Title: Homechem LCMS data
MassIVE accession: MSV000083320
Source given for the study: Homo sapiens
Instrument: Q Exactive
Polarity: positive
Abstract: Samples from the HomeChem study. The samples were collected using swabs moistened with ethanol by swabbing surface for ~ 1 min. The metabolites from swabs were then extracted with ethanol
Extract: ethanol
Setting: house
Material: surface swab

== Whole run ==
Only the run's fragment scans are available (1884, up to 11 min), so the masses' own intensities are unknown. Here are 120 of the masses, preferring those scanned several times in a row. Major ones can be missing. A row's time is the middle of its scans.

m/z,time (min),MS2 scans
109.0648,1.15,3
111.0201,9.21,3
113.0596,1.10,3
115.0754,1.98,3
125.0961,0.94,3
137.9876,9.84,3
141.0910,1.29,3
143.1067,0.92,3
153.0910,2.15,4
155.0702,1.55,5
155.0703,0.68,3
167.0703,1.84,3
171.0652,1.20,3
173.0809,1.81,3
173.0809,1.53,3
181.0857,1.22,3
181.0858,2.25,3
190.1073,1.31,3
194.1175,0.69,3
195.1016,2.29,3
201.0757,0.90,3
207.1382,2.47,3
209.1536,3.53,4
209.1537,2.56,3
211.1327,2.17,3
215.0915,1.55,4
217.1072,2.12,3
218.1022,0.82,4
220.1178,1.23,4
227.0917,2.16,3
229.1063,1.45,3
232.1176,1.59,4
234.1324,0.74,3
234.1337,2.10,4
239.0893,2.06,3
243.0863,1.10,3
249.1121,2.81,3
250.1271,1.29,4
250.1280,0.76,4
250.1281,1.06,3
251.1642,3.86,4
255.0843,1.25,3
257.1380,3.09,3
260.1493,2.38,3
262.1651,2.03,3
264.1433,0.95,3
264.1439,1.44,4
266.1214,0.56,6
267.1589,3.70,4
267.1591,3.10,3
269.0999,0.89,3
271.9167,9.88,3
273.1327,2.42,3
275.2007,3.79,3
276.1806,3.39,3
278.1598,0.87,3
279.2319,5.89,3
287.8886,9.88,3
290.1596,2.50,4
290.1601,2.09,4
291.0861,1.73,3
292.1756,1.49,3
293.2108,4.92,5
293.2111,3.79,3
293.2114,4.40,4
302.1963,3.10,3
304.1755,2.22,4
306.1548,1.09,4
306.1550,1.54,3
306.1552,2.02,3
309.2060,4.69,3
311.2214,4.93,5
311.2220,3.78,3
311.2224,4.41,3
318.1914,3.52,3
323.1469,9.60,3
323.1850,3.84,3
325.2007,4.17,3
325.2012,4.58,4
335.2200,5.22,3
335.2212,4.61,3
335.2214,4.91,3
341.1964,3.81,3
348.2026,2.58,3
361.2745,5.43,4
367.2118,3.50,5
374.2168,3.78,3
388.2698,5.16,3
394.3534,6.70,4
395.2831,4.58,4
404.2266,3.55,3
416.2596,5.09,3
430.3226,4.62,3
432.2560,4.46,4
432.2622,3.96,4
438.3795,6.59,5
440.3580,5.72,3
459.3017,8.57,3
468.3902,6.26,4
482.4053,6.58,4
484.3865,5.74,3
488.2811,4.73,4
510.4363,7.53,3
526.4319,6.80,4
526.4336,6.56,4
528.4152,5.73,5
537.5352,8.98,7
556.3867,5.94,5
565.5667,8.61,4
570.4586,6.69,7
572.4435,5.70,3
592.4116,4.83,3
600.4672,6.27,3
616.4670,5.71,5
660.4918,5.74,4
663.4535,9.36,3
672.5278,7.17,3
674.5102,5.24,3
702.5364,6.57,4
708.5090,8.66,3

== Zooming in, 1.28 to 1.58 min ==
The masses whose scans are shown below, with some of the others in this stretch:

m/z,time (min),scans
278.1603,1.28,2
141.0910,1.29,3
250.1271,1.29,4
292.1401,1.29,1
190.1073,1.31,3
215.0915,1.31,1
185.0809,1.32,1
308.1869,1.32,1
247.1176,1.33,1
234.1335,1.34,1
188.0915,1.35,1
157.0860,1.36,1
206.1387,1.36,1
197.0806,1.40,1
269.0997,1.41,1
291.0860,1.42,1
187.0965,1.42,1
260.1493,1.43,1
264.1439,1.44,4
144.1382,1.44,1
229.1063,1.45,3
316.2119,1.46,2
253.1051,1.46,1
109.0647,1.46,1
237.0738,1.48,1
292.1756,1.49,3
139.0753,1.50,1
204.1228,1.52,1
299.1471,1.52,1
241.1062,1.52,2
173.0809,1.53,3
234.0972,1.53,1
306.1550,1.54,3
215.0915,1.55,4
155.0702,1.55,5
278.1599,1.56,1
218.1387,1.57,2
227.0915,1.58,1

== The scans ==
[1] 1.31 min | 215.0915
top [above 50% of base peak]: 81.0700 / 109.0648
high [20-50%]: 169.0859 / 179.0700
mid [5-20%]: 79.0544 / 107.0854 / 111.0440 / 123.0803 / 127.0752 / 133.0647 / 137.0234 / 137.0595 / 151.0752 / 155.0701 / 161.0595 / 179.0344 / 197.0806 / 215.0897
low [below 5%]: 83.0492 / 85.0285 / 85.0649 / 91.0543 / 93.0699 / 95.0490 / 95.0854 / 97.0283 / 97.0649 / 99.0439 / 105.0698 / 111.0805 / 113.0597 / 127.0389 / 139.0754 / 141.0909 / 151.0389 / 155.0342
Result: Composition C10H15O5+; not identified further.
Peaks:
79.0544 C6H7+
81.0700 C6H9+
105.0698 C8H9+
107.0854 C8H11+
109.0648 C7H9O+
111.0440 C6H7O2+
127.0389 C6H7O3+ loss of C4H8O2
127.0752 C7H11O2+ loss of C3H4O3
133.0647 C9H9O+
137.0234 C7H5O3+
137.0595 C8H9O2+ loss of C2H6O3
151.0752 C9H11O2+ loss of CH2O2 + H2O
155.0701 C8H11O3+ loss of C2H4O2
161.0595 C10H9O2+ loss of 3 H2O
169.0859 C9H13O3+ loss of CH2O2
179.0700 C10H11O3+ loss of 2 H2O
197.0806 C10H13O4+ loss of H2O
215.0897 C10H15O5+ (precursor)

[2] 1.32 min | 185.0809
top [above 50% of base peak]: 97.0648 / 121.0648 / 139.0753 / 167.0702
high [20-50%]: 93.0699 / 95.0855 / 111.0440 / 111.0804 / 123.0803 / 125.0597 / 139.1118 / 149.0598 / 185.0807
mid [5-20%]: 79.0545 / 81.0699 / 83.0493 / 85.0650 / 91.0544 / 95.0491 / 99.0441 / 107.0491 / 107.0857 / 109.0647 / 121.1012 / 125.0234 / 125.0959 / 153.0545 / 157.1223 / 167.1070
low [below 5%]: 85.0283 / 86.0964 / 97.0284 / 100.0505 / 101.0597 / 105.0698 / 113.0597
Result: Composition C9H13O4+; not identified further.
Peaks:
79.0545 C6H7+
81.0699 C6H9+
83.0493 C5H7O+
85.0283 C4H5O2+
85.0650 C5H9O+
91.0544 C7H7+ loss of C2H6O4
93.0699 C7H9+ loss of C2H4O4
95.0491 C6H7O+ loss of C3H6O3
95.0855 C7H11+ loss of C2H2O4
97.0648 C6H9O+ loss of C3H4O3
99.0441 C5H7O2+ loss of C4H6O2
101.0597 C5H9O2+ loss of C4H4O2
105.0698 C8H9+ loss of CH4O4
107.0491 C7H7O+ loss of C2H6O3
107.0857 C8H11+ loss of CH2O4
109.0647 C7H9O+ loss of C2H4O3
111.0440 C6H7O2+ loss of C3H6O2
111.0804 C7H11O+ loss of C2H2O3
113.0597 C6H9O2+ loss of C3H4O2
121.0648 C8H9O+ loss of CH2O2 + H2O
125.0234 C6H5O3+ loss of C3H8O
125.0597 C7H9O2+ loss of C2H4O2
139.0753 C8H11O2+ loss of CH2O2
149.0598 C9H9O2+ loss of 2 H2O
153.0545 C8H9O3+ loss of CH4O
167.0702 C9H11O3+ loss of H2O
185.0807 C9H13O4+ (precursor)

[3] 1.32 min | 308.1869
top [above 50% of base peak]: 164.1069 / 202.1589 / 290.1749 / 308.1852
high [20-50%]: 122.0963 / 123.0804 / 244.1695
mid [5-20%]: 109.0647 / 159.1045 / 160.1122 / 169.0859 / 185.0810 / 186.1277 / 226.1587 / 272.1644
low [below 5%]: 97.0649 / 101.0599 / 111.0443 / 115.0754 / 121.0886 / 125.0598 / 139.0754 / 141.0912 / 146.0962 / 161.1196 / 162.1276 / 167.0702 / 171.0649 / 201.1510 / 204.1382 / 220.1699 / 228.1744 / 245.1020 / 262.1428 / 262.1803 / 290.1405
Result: Likely formula C17H25NO4 ([M+H]+, ion C17H26NO4+).
Peaks:
97.0649 C6H9O+
109.0647 C7H9O+
115.0754 C6H11O2+
122.0963 C8H12N+
160.1122 C11H14N+
164.1069 C10H14NO+
167.0702 C9H11O3+
169.0859 C9H13O3+
185.0810 C9H13O4+
186.1277 C13H16N+
202.1589 C14H20N+
226.1587 C16H20N+
228.1744 C16H22N+ loss of CH4O4
244.1695 C16H22NO+ loss of CH2O2 + H2O
272.1644 C17H22NO2+ loss of 2 H2O
290.1749 C17H24NO3+ loss of H2O
308.1852 C17H26NO4+ (precursor)

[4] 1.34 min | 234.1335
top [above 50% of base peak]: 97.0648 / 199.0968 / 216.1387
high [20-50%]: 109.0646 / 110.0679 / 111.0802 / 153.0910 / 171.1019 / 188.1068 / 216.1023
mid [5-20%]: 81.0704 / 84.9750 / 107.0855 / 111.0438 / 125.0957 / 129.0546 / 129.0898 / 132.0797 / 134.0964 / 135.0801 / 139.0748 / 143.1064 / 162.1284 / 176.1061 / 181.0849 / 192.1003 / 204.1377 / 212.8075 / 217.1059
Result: Composition C10H20NO5+; not identified further.
Peaks:
81.0704 C6H9+
97.0648 C6H9O+
107.0855 C8H11+
109.0646 C7H9O+
111.0438 C6H7O2+
111.0802 C7H11O+
125.0957 C8H13O+
129.0546 C6H9O3+
134.0964 C9H12N+
135.0801 C9H11O+
139.0748 C8H11O2+
143.1064 C8H15O2+ loss of C2H5NO3
153.0910 C9H13O2+
171.1019 C9H15O3+ loss of CH5NO2
199.0968 C10H15O4+ loss of H2O + NH3

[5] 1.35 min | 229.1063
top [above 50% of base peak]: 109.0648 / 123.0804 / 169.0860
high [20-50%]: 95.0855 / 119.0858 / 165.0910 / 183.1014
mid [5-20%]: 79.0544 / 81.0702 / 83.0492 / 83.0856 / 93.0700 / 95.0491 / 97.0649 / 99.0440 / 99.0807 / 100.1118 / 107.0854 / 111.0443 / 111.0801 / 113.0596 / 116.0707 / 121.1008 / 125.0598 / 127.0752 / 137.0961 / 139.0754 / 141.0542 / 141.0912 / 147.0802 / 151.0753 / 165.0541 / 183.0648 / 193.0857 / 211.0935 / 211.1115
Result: Composition C11H17O5+; not identified further. This ion alone may not settle the call.
Peaks:
79.0544 C6H7+
81.0702 C6H9+
83.0492 C5H7O+
83.0856 C6H11+
93.0700 C7H9+
95.0491 C6H7O+
95.0855 C7H11+
97.0649 C6H9O+
99.0440 C5H7O2+
99.0807 C6H11O+
107.0854 C8H11+
109.0648 C7H9O+
111.0443 C6H7O2+
111.0801 C7H11O+
113.0596 C6H9O2+
119.0858 C9H11+
125.0598 C7H9O2+
127.0752 C7H11O2+
137.0961 C9H13O+ loss of C2H4O4
139.0754 C8H11O2+ loss of C3H6O3
141.0542 C7H9O3+ loss of C4H8O2
141.0912 C8H13O2+ loss of C3H4O3
147.0802 C10H11O+
151.0753 C9H11O2+ loss of C2H6O3
165.0541 C9H9O3+
165.0910 C10H13O2+ loss of CH2O2 + H2O
169.0860 C9H13O3+ loss of C2H4O2
183.0648 C9H11O4+ loss of C2H6O
183.1014 C10H15O3+ loss of CH2O2
193.0857 C11H13O3+ loss of 2 H2O

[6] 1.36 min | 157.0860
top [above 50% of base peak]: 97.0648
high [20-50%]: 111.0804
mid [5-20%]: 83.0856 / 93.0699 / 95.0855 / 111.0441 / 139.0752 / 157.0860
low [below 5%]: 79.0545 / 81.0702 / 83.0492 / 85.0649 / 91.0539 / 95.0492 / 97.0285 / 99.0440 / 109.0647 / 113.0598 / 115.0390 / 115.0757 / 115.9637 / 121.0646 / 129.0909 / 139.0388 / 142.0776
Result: Composition C8H13O3+; not identified further.
Peaks:
83.0856 C6H11+ loss of C2H2O3
93.0699 C7H9+ loss of CH2O2 + H2O
95.0855 C7H11+ loss of CH2O3
97.0285 C5H5O2+ loss of C3H8O
97.0648 C6H9O+ loss of C2H4O2
99.0440 C5H7O2+ loss of C3H6O
111.0441 C6H7O2+ loss of C2H6O
111.0804 C7H11O+ loss of CH2O2
139.0752 C8H11O2+ loss of H2O
157.0860 C8H13O3+ (precursor)

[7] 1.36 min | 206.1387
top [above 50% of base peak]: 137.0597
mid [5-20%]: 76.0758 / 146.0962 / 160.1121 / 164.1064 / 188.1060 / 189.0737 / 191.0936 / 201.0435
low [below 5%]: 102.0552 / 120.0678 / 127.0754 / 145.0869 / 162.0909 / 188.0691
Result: Tentative composition C9H20NO4+.

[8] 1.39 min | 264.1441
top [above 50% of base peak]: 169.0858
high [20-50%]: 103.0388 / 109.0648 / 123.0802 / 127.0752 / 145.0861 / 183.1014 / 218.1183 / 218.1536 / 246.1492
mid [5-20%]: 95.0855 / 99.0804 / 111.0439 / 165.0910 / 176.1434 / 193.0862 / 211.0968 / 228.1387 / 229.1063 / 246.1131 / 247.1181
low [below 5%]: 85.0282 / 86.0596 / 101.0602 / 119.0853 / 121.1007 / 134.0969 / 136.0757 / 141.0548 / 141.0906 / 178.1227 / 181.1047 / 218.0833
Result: Likely formula C11H18O6 ([M+NH4]+, ion C11H22NO6+).
Peaks:
95.0855 C7H11+
99.0804 C6H11O+
103.0388 C4H7O3+
109.0648 C7H9O+
111.0439 C6H7O2+
127.0752 C7H11O2+
141.0548 C7H9O3+
141.0906 C8H13O2+
145.0861 C7H13O3+
165.0910 C10H13O2+
169.0858 C9H13O3+
183.1014 C10H15O3+
193.0862 C11H13O3+
211.0968 C11H15O4+ loss of 2 H2O + NH3
229.1063 C11H17O5+ loss of H2O + NH3
247.1181 C11H19O6+ loss of NH3

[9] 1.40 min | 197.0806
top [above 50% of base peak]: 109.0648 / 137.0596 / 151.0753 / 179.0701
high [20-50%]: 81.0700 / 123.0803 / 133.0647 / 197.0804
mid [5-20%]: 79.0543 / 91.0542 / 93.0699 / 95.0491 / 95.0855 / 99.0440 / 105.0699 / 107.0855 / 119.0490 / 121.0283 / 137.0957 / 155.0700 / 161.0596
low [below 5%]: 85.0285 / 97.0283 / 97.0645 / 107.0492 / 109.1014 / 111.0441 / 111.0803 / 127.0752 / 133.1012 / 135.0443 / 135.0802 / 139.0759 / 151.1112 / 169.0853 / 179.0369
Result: Composition C10H13O4+; not identified further.
Peaks:
79.0543 C6H7+
81.0700 C6H9+
91.0542 C7H7+
93.0699 C7H9+
95.0491 C6H7O+
95.0855 C7H11+
99.0440 C5H7O2+ loss of C5H6O2
105.0699 C8H9+ loss of C2H4O4
107.0855 C8H11+ loss of C2H2O4
109.0648 C7H9O+ loss of C3H4O3
111.0441 C6H7O2+ loss of C4H6O2
119.0490 C8H7O+ loss of C2H6O3
121.0283 C7H5O2+ loss of C3H8O2
133.0647 C9H9O+ loss of CH2O2 + H2O
137.0596 C8H9O2+ loss of C2H4O2
151.0753 C9H11O2+ loss of CH2O2
155.0700 C8H11O3+ loss of C2H2O
161.0596 C10H9O2+ loss of 2 H2O
179.0701 C10H11O3+ loss of H2O
197.0804 C10H13O4+ (precursor)

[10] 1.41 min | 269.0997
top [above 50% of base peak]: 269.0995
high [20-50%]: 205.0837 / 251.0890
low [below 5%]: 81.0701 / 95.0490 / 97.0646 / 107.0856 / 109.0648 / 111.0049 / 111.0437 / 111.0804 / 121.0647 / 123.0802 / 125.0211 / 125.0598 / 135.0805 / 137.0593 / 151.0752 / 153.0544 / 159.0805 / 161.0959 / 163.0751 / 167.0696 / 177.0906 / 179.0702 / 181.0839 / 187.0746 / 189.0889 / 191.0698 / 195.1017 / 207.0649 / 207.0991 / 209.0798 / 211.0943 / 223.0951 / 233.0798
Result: Comes out with scan 8, and the two masses fit one molecule, C11H18O6, as [M+NH4]+ there and [M+Na]+ here. The ion is then C11H18NaO6+.
Peaks:
109.0648 C7H9O+
111.0049 C3H4NaO3+
125.0211 C4H6NaO3+
135.0805 C9H11O+
137.0593 C8H9O2+
163.0751 C10H11O2+
167.0696 C9H11O3+
179.0702 C10H11O3+
181.0839 C8H14NaO3+ loss of C3H4O3
189.0889 C10H14NaO2+ loss of CH4O4
205.0837 C10H14NaO3+ loss of CH2O2 + H2O
207.0991 C10H16NaO3+ loss of CH2O3
209.0798 C11H13O4+
211.0943 C9H16NaO4+ loss of C2H2O2
251.0890 C11H16NaO5+ loss of H2O
269.0995 C11H18NaO6+ (precursor)

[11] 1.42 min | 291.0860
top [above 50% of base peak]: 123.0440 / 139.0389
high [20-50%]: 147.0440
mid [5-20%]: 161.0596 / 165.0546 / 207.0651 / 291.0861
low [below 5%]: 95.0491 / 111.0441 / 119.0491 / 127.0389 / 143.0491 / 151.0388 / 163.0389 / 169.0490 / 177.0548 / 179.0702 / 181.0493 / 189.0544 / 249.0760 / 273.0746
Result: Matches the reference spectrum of epicatechin. Formula C15H14O6, ion [M+H]+, structure c12c(O)cc(O)cc1OC(c1ccc(O)c(O)c1)C(O)C2. The spectrum does not separate it from 3`,4,4`,5,7-Pentahydroxyflavan (Oc1cc(O)c2c(c1)OC(c1ccc(O)c(O)c1)CC2O).
Peaks:
95.0491 C6H7O+
111.0441 C6H7O2+
119.0491 C8H7O+
123.0440 C7H7O2+
127.0389 C6H7O3+
139.0389 C7H7O3+
143.0491 C10H7O+
147.0440 C9H7O2+
151.0388 C8H7O3+
161.0596 C10H9O2+
163.0389 C9H7O3+
165.0546 C9H9O3+
169.0490 C8H9O4+
177.0548 C10H9O3+
179.0702 C10H11O3+
181.0493 C9H9O4+
189.0544 C11H9O3+
207.0651 C11H11O4+ loss of C4H4O2
249.0760 C13H13O5+ loss of C2H2O
273.0746 C15H13O5+ loss of H2O
291.0861 C15H15O6+ (precursor)

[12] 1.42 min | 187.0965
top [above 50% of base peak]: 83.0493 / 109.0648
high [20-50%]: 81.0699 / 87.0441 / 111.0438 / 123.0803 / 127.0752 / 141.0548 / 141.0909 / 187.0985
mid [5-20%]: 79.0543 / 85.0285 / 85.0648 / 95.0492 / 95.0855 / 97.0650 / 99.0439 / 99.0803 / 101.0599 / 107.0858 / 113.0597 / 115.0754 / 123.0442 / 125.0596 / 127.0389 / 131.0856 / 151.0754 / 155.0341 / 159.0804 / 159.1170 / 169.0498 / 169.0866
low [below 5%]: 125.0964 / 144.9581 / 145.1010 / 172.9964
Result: Composition C9H15O4+; not identified further.
Peaks:
79.0543 C6H7+
81.0699 C6H9+
83.0493 C5H7O+
85.0285 C4H5O2+
85.0648 C5H9O+
87.0441 C4H7O2+
95.0492 C6H7O+ loss of C3H8O3
95.0855 C7H11+ loss of C2H4O4
97.0650 C6H9O+ loss of C3H6O3
99.0439 C5H7O2+ loss of C4H8O2
99.0803 C6H11O+ loss of C3H4O3
101.0599 C5H9O2+ loss of C4H6O2
107.0858 C8H11+ loss of CH4O4
109.0648 C7H9O+ loss of C2H6O3
111.0438 C6H7O2+ loss of C3H8O2
113.0597 C6H9O2+ loss of C3H6O2
115.0754 C6H11O2+ loss of C3H4O2
123.0442 C7H7O2+
125.0596 C7H9O2+ loss of C2H6O2
127.0389 C6H7O3+ loss of C3H8O
127.0752 C7H11O2+ loss of C2H4O2
141.0548 C7H9O3+ loss of C2H6O
141.0909 C8H13O2+ loss of CH2O2
151.0754 C9H11O2+ loss of 2 H2O
169.0866 C9H13O3+ loss of H2O
187.0985 C9H15O4+ (precursor)

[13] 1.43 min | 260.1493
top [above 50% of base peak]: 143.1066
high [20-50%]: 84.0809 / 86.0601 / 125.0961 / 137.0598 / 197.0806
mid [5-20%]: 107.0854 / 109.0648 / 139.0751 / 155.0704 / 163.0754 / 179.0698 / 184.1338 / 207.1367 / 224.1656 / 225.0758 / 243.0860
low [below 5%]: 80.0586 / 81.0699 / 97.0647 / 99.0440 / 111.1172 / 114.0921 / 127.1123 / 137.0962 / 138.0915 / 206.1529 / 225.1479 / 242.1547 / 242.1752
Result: Composition C12H22NO5+; not identified further. This ion alone may not settle the call.
Peaks:
81.0699 C6H9+
84.0809 C5H10N+
86.0601 C4H8NO+
97.0647 C6H9O+
107.0854 C8H11+
109.0648 C7H9O+
125.0961 C8H13O+
137.0598 C8H9O2+
139.0751 C8H11O2+
143.1066 C8H15O2+
155.0704 C8H11O3+
163.0754 C10H11O2+
179.0698 C10H11O3+
184.1338 C10H18NO2+ loss of C2H4O3
197.0806 C10H13O4+

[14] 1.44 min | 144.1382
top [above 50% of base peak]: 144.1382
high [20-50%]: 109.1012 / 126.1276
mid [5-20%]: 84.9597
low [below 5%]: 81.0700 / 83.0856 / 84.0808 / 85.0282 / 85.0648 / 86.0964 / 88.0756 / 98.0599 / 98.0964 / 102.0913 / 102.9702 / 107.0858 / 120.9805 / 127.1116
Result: Likely formula C8H17NO ([M+H]+, ion C8H18NO+).
Peaks:
81.0700 C6H9+
83.0856 C6H11+ loss of C2H7NO
84.0808 C5H10N+ loss of C3H8O
86.0964 C5H12N+ loss of C3H6O
88.0756 C4H10NO+ loss of C4H8
102.0913 C5H12NO+ loss of C3H6
109.1012 C8H13+ loss of H2O + NH3
126.1276 C8H16N+ loss of H2O
127.1116 C8H15O+ loss of NH3
144.1382 C8H18NO+ (precursor)

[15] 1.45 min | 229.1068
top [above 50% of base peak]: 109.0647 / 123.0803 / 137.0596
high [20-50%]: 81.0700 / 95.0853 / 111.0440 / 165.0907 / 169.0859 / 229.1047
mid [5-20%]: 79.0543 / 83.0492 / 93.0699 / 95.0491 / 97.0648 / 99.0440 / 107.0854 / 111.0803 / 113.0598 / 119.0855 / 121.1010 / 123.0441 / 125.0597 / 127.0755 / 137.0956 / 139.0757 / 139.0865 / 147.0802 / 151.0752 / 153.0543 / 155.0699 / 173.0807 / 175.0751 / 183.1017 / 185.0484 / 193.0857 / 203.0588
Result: Elutes with scan 8, and together they fit one molecule, C11H18O6, as [M+NH4]+ there and [M+H-H2O]+ here. So this ion is probably C11H17O5+.
Peaks:
79.0543 C6H7+
81.0700 C6H9+
83.0492 C5H7O+
93.0699 C7H9+
95.0491 C6H7O+
95.0853 C7H11+
97.0648 C6H9O+
99.0440 C5H7O2+
107.0854 C8H11+
109.0647 C7H9O+
111.0440 C6H7O2+
111.0803 C7H11O+
113.0598 C6H9O2+
119.0855 C9H11+
123.0441 C7H7O2+
125.0597 C7H9O2+
127.0755 C7H11O2+
137.0596 C8H9O2+ loss of C3H8O3
137.0956 C9H13O+ loss of C2H4O4
139.0757 C8H11O2+ loss of C3H6O3
147.0802 C10H11O+
151.0752 C9H11O2+ loss of C2H6O3
153.0543 C8H9O3+ loss of C3H8O2
155.0699 C8H11O3+ loss of C3H6O2
165.0907 C10H13O2+ loss of CH2O2 + H2O
169.0859 C9H13O3+ loss of C2H4O2
173.0807 C8H13O4+ loss of C3H4O
175.0751 C11H11O2+ loss of 3 H2O
183.1017 C10H15O3+ loss of CH2O2
193.0857 C11H13O3+ loss of 2 H2O
229.1047 C11H17O5+ (precursor)

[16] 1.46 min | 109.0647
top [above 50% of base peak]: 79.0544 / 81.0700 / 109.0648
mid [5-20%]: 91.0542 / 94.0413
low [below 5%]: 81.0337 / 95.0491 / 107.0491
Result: Composition C7H9O+; not identified further.
Peaks:
79.0544 C6H7+ loss of CH2O
81.0700 C6H9+ loss of CO
91.0542 C7H7+ loss of H2O
109.0648 C7H9O+ (precursor)

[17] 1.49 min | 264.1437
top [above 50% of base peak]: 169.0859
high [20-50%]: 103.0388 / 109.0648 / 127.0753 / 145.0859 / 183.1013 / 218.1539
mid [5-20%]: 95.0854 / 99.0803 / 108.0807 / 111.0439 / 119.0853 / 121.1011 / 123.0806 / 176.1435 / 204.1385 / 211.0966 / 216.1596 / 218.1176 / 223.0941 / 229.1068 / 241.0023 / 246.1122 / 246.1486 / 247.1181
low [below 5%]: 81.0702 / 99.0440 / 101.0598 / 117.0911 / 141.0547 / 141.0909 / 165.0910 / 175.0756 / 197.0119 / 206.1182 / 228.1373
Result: Likely formula C11H18O6 ([M+NH4]+, ion C11H22NO6+).
Peaks:
81.0702 C6H9+
95.0854 C7H11+
99.0440 C5H7O2+
99.0803 C6H11O+
101.0598 C5H9O2+
103.0388 C4H7O3+
109.0648 C7H9O+
111.0439 C6H7O2+
119.0853 C9H11+
127.0753 C7H11O2+
141.0909 C8H13O2+
145.0859 C7H13O3+
165.0910 C10H13O2+
169.0859 C9H13O3+
183.1013 C10H15O3+
211.0966 C11H15O4+ loss of 2 H2O + NH3
229.1068 C11H17O5+ loss of H2O + NH3
247.1181 C11H19O6+ loss of NH3

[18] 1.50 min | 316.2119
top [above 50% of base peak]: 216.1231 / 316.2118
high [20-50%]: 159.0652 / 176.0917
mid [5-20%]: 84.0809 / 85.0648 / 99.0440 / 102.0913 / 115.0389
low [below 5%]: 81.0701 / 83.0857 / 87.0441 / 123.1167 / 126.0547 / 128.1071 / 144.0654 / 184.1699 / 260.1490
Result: Tentatively COC(=O)CCC(=O)OCCN1C(C)(C)CC(O)CC1(C)C (C16H29NO5, [M+H]+).
Peaks:
84.0809 C5H10N+
85.0648 C5H9O+
99.0440 C5H7O2+
102.0913 C5H12NO+
115.0389 C5H7O3+
123.1167 C9H15+
159.0652 C7H11O4+
176.0917 C7H14NO4+
216.1231 C10H18NO4+
316.2118 C16H30NO5+ (precursor)
Structure candidates for C16H29NO5 [M+H]+, most likely first:
COC(=O)CCC(=O)OCCN1C(C)(C)CC(O)CC1(C)C: 0.66
C=C(CC(=O)OC)OOCCN1C(C)(C)CC(O)CC1(C)C: 0.06
COC(=O)CCC(=O)OCCN1C(C)(C)CCC(O)C1(C)C: 0.03
other: 0.25

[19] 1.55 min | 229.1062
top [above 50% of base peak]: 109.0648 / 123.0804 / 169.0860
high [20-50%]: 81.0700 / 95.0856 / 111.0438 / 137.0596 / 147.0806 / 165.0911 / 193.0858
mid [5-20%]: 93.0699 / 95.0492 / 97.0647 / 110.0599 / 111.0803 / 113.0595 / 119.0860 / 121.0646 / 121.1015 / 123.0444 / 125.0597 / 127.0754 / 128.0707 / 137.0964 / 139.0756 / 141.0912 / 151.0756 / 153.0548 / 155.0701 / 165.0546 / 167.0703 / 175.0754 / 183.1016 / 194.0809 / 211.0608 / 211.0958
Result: Appears at about the same time as scan 8, and together they fit one molecule, C11H18O6, as [M+NH4]+ there and [M+H-H2O]+ here. So this ion is probably C11H17O5+.
Peaks:
81.0700 C6H9+
93.0699 C7H9+
95.0492 C6H7O+
95.0856 C7H11+
97.0647 C6H9O+
109.0648 C7H9O+
111.0438 C6H7O2+
111.0803 C7H11O+
113.0595 C6H9O2+
119.0860 C9H11+
121.0646 C8H9O+
123.0444 C7H7O2+
125.0597 C7H9O2+
127.0754 C7H11O2+
137.0596 C8H9O2+ loss of C3H8O3
137.0964 C9H13O+ loss of C2H4O4
139.0756 C8H11O2+ loss of C3H6O3
141.0912 C8H13O2+ loss of C3H4O3
147.0806 C10H11O+
151.0756 C9H11O2+ loss of C2H6O3
153.0548 C8H9O3+ loss of C3H8O2
155.0701 C8H11O3+ loss of C3H6O2
165.0546 C9H9O3+
165.0911 C10H13O2+ loss of CH2O2 + H2O
167.0703 C9H11O3+ loss of C2H6O2
169.0860 C9H13O3+ loss of C2H4O2
175.0754 C11H11O2+ loss of 3 H2O
183.1016 C10H15O3+ loss of CH2O2
193.0858 C11H13O3+ loss of 2 H2O
211.0958 C11H15O4+ loss of H2O

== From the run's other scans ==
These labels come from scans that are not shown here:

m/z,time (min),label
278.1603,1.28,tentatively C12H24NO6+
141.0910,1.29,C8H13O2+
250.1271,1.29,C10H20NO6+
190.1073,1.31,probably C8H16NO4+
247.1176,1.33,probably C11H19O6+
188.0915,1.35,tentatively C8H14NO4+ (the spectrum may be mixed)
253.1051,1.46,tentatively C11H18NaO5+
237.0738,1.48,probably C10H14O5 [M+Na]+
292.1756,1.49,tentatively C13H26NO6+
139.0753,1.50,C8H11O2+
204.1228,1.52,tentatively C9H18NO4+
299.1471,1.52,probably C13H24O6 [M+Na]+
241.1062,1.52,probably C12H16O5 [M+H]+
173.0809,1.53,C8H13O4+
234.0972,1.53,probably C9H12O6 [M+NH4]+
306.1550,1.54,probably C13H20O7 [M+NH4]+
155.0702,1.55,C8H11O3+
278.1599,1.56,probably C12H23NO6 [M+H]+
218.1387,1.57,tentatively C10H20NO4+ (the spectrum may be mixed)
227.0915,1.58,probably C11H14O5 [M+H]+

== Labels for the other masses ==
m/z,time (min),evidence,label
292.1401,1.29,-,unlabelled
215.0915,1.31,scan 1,C10H15O5+
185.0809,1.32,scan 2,C9H13O4+
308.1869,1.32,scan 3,probably C17H25NO4 [M+H]+
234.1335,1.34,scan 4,C10H20NO5+
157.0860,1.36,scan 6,C8H13O3+
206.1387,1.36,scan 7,tentatively C9H20NO4+
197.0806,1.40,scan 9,C10H13O4+
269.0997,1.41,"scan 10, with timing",probably [M+Na]+ of the molecule that gives 264.1439 (C11H18O6)
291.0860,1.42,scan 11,"putatively epicatechin or an isomer, C15H14O6 [M+H]+"
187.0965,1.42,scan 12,C9H15O4+
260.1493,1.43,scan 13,probably C12H22NO5+
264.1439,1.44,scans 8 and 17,probably C11H18O6 [M+NH4]+
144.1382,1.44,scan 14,probably C8H17NO [M+H]+
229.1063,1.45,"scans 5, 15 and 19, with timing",probably [M+H-H2O]+ of the molecule that gives 264.1439 (C11H18O6)
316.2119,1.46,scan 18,"tentatively COC(=O)CCC(=O)OCCN1C(C)(C)CC(O)CC1(C)C, C16H29NO5 [M+H]+, usually a lab contaminant"
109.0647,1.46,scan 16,C7H9O+
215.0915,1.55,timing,probably [M+H]+ of the molecule that gives 237.0738 (C10H14O5)

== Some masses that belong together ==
- At 1.44 min, 3 masses probably come from one molecule, C11H18O6: 264.1439 [M+NH4]+, 269.0997 [M+Na]+ and 229.1063 [M+H-H2O]+.
- At 1.48 min, 2 masses probably come from one molecule, C10H14O5: 237.0738 [M+Na]+ and 215.0915 [M+H]+.